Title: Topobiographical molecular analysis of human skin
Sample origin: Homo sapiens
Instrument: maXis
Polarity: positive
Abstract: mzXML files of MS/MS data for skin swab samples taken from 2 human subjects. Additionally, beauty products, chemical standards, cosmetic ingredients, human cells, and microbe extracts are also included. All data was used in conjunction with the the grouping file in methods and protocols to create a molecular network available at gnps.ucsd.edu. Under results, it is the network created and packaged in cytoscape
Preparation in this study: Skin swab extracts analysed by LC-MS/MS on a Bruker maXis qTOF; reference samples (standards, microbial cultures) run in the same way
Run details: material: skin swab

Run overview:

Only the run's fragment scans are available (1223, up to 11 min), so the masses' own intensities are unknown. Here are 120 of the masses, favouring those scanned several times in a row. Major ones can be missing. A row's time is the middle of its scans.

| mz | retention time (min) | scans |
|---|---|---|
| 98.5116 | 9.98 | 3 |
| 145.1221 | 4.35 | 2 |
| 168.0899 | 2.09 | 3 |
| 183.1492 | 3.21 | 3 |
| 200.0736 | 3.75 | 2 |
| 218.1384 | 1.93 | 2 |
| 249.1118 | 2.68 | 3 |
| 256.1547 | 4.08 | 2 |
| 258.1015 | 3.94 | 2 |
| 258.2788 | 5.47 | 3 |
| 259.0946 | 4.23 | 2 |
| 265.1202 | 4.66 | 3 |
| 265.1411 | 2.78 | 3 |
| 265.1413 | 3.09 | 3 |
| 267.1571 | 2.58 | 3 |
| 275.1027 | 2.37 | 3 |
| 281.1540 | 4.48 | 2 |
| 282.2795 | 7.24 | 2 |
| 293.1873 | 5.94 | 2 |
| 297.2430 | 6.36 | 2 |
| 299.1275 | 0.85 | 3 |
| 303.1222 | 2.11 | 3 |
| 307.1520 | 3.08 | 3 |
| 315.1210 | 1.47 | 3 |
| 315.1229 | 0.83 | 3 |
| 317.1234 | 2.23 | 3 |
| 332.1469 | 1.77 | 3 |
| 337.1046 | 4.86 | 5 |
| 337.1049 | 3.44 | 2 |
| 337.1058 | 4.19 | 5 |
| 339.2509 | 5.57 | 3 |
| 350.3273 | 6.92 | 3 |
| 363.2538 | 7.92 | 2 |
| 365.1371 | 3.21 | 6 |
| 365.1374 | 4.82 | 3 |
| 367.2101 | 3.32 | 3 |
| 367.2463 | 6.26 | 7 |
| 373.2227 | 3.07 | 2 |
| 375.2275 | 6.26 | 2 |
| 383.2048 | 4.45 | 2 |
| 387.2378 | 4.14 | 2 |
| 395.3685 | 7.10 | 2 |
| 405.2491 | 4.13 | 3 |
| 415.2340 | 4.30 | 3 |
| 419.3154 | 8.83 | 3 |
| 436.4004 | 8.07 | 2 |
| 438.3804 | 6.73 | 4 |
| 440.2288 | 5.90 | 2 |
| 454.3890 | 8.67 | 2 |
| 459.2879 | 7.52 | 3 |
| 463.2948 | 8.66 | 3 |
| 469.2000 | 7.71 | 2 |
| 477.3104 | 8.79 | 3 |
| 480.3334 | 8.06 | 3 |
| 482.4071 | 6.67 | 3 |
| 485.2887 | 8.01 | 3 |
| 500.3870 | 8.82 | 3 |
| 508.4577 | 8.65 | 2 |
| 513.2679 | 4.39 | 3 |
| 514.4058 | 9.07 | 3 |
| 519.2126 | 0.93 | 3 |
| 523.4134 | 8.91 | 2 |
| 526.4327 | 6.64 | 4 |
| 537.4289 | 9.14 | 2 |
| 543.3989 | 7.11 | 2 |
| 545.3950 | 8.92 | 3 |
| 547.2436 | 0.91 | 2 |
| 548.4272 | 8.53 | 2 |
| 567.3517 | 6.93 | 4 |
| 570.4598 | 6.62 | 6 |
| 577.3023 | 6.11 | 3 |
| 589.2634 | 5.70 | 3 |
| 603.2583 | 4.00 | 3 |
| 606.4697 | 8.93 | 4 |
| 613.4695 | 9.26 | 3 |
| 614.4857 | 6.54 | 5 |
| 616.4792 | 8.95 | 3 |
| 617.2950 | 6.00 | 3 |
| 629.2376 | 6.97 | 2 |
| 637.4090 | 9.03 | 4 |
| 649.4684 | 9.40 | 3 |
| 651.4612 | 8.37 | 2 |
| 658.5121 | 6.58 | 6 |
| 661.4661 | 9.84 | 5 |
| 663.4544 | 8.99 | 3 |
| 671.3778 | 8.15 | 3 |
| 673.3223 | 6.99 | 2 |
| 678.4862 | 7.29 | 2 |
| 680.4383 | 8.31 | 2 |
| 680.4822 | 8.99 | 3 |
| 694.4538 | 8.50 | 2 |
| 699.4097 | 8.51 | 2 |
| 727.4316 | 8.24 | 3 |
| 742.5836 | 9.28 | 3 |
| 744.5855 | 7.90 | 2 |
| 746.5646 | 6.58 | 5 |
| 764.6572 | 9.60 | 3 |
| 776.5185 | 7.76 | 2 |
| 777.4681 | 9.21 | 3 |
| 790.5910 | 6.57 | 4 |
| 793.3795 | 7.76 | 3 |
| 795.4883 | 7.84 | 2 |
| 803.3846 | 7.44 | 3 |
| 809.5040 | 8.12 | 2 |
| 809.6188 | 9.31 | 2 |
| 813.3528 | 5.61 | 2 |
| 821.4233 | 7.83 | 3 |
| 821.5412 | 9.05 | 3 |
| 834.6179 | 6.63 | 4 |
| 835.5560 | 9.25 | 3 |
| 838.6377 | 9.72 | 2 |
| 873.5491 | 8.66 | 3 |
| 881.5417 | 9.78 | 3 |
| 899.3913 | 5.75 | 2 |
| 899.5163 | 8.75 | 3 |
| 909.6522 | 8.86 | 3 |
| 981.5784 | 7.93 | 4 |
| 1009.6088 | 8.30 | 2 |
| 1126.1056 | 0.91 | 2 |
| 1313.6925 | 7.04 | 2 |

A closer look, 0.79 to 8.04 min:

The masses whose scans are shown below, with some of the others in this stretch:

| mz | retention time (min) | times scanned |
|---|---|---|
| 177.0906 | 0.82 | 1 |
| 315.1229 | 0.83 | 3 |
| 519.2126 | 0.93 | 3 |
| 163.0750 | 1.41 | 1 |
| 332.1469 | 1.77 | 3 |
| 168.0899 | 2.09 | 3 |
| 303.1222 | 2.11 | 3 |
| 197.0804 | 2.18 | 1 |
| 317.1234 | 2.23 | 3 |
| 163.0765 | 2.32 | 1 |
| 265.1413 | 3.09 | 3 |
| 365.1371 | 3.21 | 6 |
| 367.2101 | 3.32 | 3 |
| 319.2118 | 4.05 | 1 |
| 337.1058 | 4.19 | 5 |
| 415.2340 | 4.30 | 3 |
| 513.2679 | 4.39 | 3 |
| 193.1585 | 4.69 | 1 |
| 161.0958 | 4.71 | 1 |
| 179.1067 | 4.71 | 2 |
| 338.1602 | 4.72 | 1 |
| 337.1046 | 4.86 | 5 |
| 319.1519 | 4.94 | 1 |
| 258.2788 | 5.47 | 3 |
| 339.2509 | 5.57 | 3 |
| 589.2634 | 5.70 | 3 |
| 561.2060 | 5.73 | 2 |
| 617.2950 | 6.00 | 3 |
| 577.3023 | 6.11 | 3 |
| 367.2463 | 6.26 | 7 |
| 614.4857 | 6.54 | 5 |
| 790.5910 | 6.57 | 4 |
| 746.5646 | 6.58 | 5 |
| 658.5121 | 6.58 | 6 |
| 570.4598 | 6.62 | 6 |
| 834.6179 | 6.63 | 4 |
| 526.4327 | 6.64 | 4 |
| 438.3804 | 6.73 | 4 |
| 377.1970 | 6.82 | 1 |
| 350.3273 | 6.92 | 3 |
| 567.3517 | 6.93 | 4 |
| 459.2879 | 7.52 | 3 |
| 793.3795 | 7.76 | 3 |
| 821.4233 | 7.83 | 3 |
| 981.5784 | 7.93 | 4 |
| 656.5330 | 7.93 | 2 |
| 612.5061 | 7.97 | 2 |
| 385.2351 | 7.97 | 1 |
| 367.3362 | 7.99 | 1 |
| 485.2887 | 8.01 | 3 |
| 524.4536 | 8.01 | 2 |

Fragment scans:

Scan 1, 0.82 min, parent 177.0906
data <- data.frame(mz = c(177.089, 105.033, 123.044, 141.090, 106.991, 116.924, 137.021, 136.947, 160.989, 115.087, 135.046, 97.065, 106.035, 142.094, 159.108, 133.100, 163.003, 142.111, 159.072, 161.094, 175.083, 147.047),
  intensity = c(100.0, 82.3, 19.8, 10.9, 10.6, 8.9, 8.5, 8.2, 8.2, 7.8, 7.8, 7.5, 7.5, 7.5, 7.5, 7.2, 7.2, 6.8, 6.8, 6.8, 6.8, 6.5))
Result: Tentative composition C11H13O2+.
Assigned peaks:
  97.065 C6H9O+ (loss of C5H4O)
  105.033 C7H5O+ (loss of C4H8O)
  123.044 C7H7O2+ (loss of C4H6)
  133.100 C10H13+ (loss of CO2)

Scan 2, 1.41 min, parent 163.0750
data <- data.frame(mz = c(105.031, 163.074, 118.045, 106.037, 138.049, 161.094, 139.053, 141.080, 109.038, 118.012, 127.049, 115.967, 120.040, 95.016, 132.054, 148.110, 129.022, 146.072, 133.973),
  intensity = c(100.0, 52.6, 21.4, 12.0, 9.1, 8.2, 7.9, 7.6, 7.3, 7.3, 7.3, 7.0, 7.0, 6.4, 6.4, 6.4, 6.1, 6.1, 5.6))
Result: Tentative composition C10H11O2+. A better scan would help confirm this.
Chance of each structure for C10H10O2 [M+H]+:
  Allyl benzoate, C=CCOC(=O)c1ccccc1: 15%
  Benzoylacetone, CC(=O)CC(=O)c1ccccc1: 9%
  1-(7-methoxycyclohepta-1,3,4,6-tetraen-1-yl)ethanone, COC1=CC=C=CC=C1C(C)=O: 6%
  1-hexa-1,3,5-triynoxybutan-2-ol, C#CC#CC#COCC(O)CC: 6%
  cyclopropyl benzoate, O=C(OC1CC1)c1ccccc1: 4%
  something else: 60%
Assigned peaks:
  105.031 C7H5O+ (loss of C3H6O)
  163.074 precursor

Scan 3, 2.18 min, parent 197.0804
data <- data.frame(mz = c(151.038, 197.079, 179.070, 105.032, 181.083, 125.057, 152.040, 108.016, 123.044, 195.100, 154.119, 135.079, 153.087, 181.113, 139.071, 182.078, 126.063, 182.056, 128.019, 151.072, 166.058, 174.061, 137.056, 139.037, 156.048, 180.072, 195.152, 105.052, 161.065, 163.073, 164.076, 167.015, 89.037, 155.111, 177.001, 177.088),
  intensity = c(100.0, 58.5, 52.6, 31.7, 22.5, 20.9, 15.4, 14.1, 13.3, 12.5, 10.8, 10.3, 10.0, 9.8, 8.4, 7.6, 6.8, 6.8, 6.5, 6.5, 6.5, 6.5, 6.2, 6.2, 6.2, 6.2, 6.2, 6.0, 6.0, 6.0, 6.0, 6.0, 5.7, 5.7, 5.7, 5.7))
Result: Ion C10H13O4+, likely [M+H]+ of C10H12O4; structure open.
Assigned peaks:
  89.037 C7H5+
  105.032 C7H5O+ (loss of C3H8O3)
  105.052 C4H9O3+ (loss of C6H4O)
  123.044 C7H7O2+ (loss of C3H6O2)
  125.057 C7H9O2+ (loss of C3H4O2)
  135.079 C9H11O+ (loss of CH2O3)
  139.037 C7H7O3+ (loss of C3H6O)
  151.038 C8H7O3+ (loss of C2H6O)
  179.070 C10H11O3+ (loss of H2O)
  197.079 precursor

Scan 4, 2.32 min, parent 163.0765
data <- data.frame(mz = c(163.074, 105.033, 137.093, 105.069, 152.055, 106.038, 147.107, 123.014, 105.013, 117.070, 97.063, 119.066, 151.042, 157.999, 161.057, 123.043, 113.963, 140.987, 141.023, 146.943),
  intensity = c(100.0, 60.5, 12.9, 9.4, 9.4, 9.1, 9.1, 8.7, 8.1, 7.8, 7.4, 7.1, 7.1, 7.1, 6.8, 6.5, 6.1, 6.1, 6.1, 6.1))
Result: Tentative composition C10H11O2+. May be an in-source fragment.

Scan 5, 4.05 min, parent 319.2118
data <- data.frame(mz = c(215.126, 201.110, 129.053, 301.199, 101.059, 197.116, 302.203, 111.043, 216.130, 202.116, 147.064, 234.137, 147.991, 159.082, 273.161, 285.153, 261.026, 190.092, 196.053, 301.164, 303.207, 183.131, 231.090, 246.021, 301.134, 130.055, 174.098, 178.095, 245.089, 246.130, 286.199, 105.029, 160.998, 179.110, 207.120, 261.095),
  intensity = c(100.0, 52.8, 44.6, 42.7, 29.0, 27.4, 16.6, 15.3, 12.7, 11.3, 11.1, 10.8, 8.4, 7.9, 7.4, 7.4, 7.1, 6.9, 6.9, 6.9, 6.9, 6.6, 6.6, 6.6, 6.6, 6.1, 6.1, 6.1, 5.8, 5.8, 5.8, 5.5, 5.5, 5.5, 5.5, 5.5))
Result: Ion C16H31O6+, likely [M+H]+ of C16H30O6; structure open. Class: Fatty Acyls. A better scan would help confirm this.
Chance of each structure for C16H30O6 [M+H]+:
  bis(3-hydroxy-2,2-dimethylpropyl) hexanedioate, CC(C)(CO)COC(=O)CCCCC(=O)OCC(C)(C)CO: 17%
  bis(5-hydroxypentyl) hexanedioate, O=C(CCCCC(=O)OCCCCCO)OCCCCCO: 4%
  something else: 79%
Assigned peaks:
  101.059 C5H9O2+
  111.043 C6H7O2+
  129.053 C6H9O3+
  147.064 C6H11O4+
  201.110 C10H17O4+
  207.120 C9H19O5+
  215.126 C11H19O4+
  301.199 C16H29O5+ (loss of H2O)

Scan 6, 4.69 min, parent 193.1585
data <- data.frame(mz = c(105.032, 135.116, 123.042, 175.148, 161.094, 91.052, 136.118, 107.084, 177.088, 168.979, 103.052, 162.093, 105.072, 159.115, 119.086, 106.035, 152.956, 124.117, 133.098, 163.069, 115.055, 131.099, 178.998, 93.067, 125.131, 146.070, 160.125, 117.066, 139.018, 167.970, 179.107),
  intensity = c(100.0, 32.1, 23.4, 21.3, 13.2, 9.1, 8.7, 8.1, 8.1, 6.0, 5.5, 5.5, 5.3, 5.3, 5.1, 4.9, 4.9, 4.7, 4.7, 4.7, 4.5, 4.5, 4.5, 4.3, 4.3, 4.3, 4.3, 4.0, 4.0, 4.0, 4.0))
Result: Tentative composition C13H21O+. A better scan would help confirm this.

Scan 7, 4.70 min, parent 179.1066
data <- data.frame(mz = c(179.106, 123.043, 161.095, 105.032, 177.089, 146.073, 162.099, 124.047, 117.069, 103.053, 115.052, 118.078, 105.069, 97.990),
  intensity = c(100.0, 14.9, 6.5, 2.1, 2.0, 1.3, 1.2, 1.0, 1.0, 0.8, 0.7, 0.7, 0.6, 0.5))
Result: C11H14O2, seen as [M+H]+; assigned to 4-tert-Butylbenzoic acid, CC(C)(C)c1ccc(C(=O)O)cc1. Class: Benzene and substituted derivatives.
Chance of each structure for C11H14O2 [M+H]+:
  4-tert-Butylbenzoic acid, CC(C)(C)c1ccc(C(=O)O)cc1: 92%
  something else: 8%
Assigned peaks:
  103.053 C8H7+ (loss of C3H8O2)
  105.032 C7H5O+ benzoyl
  115.052 C9H7+
  117.069 C9H9+ (loss of C2H6O2)
  123.043 C7H7O2+ (*c1ccc(C(=O)O)cc1)
  161.095 C11H13O+ (loss of H2O)
  179.106 precursor

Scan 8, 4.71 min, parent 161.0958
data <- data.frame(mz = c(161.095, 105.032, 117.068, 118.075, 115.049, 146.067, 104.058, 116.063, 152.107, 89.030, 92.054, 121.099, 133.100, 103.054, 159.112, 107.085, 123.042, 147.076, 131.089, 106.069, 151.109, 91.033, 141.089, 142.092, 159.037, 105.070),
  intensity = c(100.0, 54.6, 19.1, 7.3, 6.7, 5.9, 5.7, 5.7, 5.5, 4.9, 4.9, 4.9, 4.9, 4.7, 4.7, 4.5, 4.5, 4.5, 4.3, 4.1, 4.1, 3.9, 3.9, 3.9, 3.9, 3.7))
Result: Elutes with scan 7, and together they fit one molecule, C11H14O2, as [M+H]+ there and [M+H-H2O]+ here. The ion is then C11H13O+.
Assigned peaks:
  103.054 C8H7+ (loss of C3H6O)
  105.032 C7H5O+ (loss of C4H8)
  105.070 C8H9+ (loss of C3H4O)
  107.085 C8H11+ (loss of C3H2O)
  117.068 C9H9+ (loss of C2H4O)
  133.100 C10H13+ (loss of CO)
  161.095 precursor

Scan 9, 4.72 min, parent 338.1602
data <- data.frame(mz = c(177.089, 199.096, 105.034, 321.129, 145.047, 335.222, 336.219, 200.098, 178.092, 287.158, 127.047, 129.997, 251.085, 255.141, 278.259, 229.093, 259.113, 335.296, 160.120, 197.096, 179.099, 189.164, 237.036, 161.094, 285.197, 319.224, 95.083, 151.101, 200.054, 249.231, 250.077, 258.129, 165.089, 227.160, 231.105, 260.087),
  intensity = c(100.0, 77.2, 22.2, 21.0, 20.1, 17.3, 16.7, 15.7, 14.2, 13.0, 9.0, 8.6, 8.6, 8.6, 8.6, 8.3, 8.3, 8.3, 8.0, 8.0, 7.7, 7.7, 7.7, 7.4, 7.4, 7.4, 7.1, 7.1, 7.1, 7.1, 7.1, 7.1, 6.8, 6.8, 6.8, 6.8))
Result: Ion C17H24NO6+, likely [M+NH4]+ of C17H20O6; structure open. A better scan would help confirm this.
Assigned peaks:
  95.083 C7H11+
  105.034 C7H5O+
  145.047 C6H9O4+
  161.094 C11H13O+
  165.089 C10H13O2+
  177.089 C11H13O2+
  189.164 C14H21+
  197.096 C14H13O+
  199.096 C10H15O4+
  200.054 C8H10NO5+
  237.036 C11H9O6+
  259.113 C12H19O6+ (loss of C5H5N)
  321.129 C17H21O6+ (loss of NH3)

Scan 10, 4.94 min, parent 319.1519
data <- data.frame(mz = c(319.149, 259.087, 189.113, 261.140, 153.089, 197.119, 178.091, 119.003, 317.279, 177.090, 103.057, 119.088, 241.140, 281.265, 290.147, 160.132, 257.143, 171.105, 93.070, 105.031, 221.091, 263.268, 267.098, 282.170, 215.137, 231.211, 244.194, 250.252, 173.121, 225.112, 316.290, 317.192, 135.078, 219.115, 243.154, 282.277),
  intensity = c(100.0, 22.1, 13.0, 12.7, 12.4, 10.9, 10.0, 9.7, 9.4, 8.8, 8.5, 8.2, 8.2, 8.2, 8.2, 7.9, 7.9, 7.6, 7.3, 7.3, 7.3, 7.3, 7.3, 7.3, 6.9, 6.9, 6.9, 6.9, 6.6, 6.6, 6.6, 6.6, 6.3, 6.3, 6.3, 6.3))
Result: Tentative composition C16H24NaO5+. This spectrum alone may not be enough to confirm it.

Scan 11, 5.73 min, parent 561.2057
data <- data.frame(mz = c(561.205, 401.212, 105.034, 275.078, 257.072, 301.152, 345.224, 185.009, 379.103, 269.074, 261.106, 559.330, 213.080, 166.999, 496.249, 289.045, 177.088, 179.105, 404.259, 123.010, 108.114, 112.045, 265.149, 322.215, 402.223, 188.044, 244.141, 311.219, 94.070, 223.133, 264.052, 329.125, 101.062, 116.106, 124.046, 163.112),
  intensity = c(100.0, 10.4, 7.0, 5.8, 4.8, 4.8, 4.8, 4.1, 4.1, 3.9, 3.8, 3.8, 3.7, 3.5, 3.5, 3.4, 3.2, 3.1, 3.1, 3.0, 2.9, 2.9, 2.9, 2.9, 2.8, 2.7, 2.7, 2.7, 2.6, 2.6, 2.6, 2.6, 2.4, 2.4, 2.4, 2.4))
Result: Tentative composition C27H38KO10+. Another ion of the same compound would help confirm this.
Assigned peaks:
  105.034 C7H5O+
  163.112 C11H15O+
  179.105 C11H15O2+
  185.009 C7H5O6+
  223.133 C13H19O3+
  257.072 C17H14K+
  261.106 C10H22KO5+
  301.152 C17H26KO2+
  311.219 C18H31O4+
  329.125 C15H21O8+
  345.224 C18H33O6+
  379.103 C18H19O9+
  401.212 C20H33O8+
  561.205 precursor

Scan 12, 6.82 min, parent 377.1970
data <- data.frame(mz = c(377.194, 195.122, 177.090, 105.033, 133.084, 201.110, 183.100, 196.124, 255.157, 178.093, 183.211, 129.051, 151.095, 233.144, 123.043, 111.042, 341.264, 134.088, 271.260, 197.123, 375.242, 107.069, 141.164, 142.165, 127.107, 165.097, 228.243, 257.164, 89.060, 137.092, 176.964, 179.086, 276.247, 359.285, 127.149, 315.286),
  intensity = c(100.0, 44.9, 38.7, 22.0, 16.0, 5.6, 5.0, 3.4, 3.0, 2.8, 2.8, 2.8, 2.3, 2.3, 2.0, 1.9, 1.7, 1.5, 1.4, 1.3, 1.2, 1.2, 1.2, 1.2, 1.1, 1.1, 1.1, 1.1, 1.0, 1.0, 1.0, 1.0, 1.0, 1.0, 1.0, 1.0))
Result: Tentative composition C16H34NaO6S+. This spectrum alone may not be enough to confirm it.
Chance of each structure for C16H34O6S [M+Na]+:
  2-(2-dodecoxyethoxy)ethyl hydrogen sulfate, CCCCCCCCCCCCOCCOCCOS(=O)(=O)O: 25%
  something else: 75%
Assigned peaks:
  105.033 C7H5O+
  123.043 C7H7O2+
  129.051 C4H10NaO3+
  133.084 C6H13O3+
  151.095 C6H15O4+
  177.090 C11H13O2+
  183.211 C13H27+
  195.122 C8H19O5+
  377.194 precursor

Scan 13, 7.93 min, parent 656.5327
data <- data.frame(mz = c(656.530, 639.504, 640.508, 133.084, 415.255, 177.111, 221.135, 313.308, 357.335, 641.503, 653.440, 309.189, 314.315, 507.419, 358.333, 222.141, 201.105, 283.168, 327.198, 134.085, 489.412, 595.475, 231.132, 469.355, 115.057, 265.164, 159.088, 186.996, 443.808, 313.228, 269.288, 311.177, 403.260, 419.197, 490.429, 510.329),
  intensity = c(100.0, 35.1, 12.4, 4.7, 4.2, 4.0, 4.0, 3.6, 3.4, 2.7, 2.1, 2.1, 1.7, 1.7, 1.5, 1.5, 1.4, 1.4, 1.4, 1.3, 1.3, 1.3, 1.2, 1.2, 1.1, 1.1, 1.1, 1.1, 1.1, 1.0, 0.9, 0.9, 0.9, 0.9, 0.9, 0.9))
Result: Ion C34H74NO10+, likely [M+NH4]+ of C34H70O10; structure open. Class: Organooxygen compounds.
Chance of each structure for C34H70O10 [M+NH4]+:
  CCCCCCCCCCCCCCCCOCCOCCOCCOCCOCCOCCOCCOCCOCCO: 51%
  something else: 49%
Assigned peaks:
  221.135 C10H21O5+
  309.189 C14H29O7+
  313.308 C20H41O2+
  357.335 C22H45O3+
  358.333 C21H44NO3+
  415.255 C18H39O10+
  507.419 C28H59O7+
  639.504 C34H71O10+ (loss of NH3)
  656.530 precursor

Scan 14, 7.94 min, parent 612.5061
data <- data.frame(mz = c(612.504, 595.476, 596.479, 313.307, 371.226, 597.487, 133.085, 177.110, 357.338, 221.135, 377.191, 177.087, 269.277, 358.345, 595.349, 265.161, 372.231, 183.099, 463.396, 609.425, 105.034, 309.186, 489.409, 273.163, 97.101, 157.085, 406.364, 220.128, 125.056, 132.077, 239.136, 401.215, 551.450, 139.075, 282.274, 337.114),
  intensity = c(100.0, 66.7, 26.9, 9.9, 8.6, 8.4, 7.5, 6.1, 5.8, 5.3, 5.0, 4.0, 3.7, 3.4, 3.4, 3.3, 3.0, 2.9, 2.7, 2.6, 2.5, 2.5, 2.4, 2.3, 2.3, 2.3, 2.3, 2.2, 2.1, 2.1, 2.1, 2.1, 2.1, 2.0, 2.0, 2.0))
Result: Tentative composition C32H70NO9+. Another ion of the same compound would help confirm this.
Assigned peaks:
  183.099 C10H15O3+
  265.161 C12H25O6+
  313.307 C20H41O2+
  371.226 C16H35O9+
  463.396 C26H55O6+
  595.476 C32H67O9+ (loss of NH3)
  612.504 precursor

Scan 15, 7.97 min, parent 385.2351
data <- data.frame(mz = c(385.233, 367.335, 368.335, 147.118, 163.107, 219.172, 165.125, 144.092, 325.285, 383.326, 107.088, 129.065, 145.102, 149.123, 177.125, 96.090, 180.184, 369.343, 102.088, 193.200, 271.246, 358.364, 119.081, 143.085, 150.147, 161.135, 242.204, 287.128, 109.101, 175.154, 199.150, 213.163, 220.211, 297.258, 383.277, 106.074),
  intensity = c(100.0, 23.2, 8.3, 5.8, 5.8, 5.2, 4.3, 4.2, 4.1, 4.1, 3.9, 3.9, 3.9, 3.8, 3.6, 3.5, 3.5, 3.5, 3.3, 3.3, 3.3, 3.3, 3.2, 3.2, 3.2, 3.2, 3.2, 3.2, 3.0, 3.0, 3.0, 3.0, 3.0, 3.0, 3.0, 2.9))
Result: Ion formula C22H34NaO4+; adduct and structure open. Another ion of the same compound would help confirm this.

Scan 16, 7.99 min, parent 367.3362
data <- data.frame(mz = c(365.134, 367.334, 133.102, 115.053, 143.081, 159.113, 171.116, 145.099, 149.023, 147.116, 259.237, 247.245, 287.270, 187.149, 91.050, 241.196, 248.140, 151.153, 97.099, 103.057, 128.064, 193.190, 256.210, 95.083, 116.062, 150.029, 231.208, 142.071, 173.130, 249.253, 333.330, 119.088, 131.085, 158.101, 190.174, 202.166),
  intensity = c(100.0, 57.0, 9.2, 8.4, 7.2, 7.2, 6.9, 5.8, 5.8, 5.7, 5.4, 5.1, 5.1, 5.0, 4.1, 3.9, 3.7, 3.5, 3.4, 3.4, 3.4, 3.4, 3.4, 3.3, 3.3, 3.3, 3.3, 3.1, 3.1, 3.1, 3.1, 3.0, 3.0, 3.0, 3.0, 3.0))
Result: Tentative composition C27H43+. A better scan would help confirm this. Much of the strong signal is not assigned to this ion.

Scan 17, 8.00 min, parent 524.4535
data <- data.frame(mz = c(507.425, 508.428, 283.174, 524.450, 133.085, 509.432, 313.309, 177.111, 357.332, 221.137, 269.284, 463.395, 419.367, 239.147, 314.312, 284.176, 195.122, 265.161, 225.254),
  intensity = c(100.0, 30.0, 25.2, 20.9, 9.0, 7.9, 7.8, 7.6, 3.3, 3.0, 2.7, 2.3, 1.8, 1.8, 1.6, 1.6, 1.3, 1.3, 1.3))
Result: Tentatively CCCCCCCCCCCCCCCCOCCOCCOCCOCCOCCOCCO or a related isomer (C28H58O7, [M+NH4]+). Class: Organooxygen compounds.
Assigned peaks:
  283.174 C12H27O7+
  507.425 C28H59O7+ (loss of NH3)
  524.450 precursor

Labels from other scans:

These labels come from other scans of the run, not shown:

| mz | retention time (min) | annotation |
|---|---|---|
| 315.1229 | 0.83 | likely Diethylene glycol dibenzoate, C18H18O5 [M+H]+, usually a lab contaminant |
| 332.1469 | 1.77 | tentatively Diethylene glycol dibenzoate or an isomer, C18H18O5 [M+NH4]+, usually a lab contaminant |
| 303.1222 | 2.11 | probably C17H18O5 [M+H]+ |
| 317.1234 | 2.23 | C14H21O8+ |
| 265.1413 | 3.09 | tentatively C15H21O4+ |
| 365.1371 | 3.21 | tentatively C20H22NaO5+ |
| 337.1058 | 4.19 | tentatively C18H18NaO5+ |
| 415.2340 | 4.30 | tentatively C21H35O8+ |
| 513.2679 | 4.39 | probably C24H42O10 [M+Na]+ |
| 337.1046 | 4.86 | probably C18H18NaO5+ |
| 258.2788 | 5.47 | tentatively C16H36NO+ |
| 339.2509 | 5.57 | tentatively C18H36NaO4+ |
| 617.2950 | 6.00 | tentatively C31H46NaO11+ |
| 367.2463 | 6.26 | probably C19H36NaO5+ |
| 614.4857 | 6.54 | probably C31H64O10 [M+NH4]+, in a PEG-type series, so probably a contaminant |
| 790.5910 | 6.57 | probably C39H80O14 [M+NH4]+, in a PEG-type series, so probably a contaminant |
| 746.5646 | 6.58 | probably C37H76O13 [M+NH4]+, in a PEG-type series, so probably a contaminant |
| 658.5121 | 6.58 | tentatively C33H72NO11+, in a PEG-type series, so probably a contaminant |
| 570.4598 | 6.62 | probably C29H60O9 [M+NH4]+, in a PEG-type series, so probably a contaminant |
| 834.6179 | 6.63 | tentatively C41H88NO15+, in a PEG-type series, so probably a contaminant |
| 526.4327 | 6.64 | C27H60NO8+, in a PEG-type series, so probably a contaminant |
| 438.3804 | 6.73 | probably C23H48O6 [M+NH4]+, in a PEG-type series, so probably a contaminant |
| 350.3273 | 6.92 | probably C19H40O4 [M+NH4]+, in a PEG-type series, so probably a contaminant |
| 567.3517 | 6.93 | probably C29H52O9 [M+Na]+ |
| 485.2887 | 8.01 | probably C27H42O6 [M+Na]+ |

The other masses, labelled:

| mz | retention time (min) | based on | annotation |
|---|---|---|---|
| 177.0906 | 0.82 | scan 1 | tentatively C11H13O2+ |
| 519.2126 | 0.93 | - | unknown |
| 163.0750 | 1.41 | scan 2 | tentatively C10H11O2+ |
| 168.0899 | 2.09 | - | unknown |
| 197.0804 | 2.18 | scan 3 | probably C10H12O4 [M+H]+ |
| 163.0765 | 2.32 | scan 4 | tentatively C10H11O2+ |
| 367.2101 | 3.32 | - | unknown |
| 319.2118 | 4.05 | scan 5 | probably C16H30O6 [M+H]+ |
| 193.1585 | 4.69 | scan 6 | tentatively C13H21O+ |
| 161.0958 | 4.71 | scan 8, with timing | probably [M+H-H2O]+ of the molecule that gives 179.1067 (4-tert-Butylbenzoic acid) |
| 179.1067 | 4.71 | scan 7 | 4-tert-Butylbenzoic acid, C11H14O2 [M+H]+ |
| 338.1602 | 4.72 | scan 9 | probably C17H20O6 [M+NH4]+ |
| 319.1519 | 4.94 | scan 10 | tentatively C16H24NaO5+ |
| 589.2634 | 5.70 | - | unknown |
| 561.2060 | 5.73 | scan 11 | tentatively C27H38KO10+ |
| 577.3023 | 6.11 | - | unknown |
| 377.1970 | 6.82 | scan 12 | tentatively C16H34NaO6S+ |
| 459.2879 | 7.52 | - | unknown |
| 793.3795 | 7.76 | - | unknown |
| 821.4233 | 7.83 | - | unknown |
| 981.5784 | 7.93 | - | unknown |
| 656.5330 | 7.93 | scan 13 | probably C34H70O10 [M+NH4]+ |
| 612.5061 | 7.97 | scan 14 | tentatively C32H70NO9+ |
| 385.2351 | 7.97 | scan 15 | probably C22H34NaO4+ |
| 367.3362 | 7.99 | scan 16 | tentatively C27H43+ (the spectrum may be mixed) |
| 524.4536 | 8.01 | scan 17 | tentatively CCCCCCCCCCCCCCCCOCCOCCOCCOCCOCCOCCO or an isomer, C28H58O7 [M+NH4]+, usually a lab contaminant |

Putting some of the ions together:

- At 4.71 min, 2 masses probably come from one molecule, 4-tert-Butylbenzoic acid (C11H14O2): 179.1067 [M+H]+ and 161.0958 [M+H-H2O]+.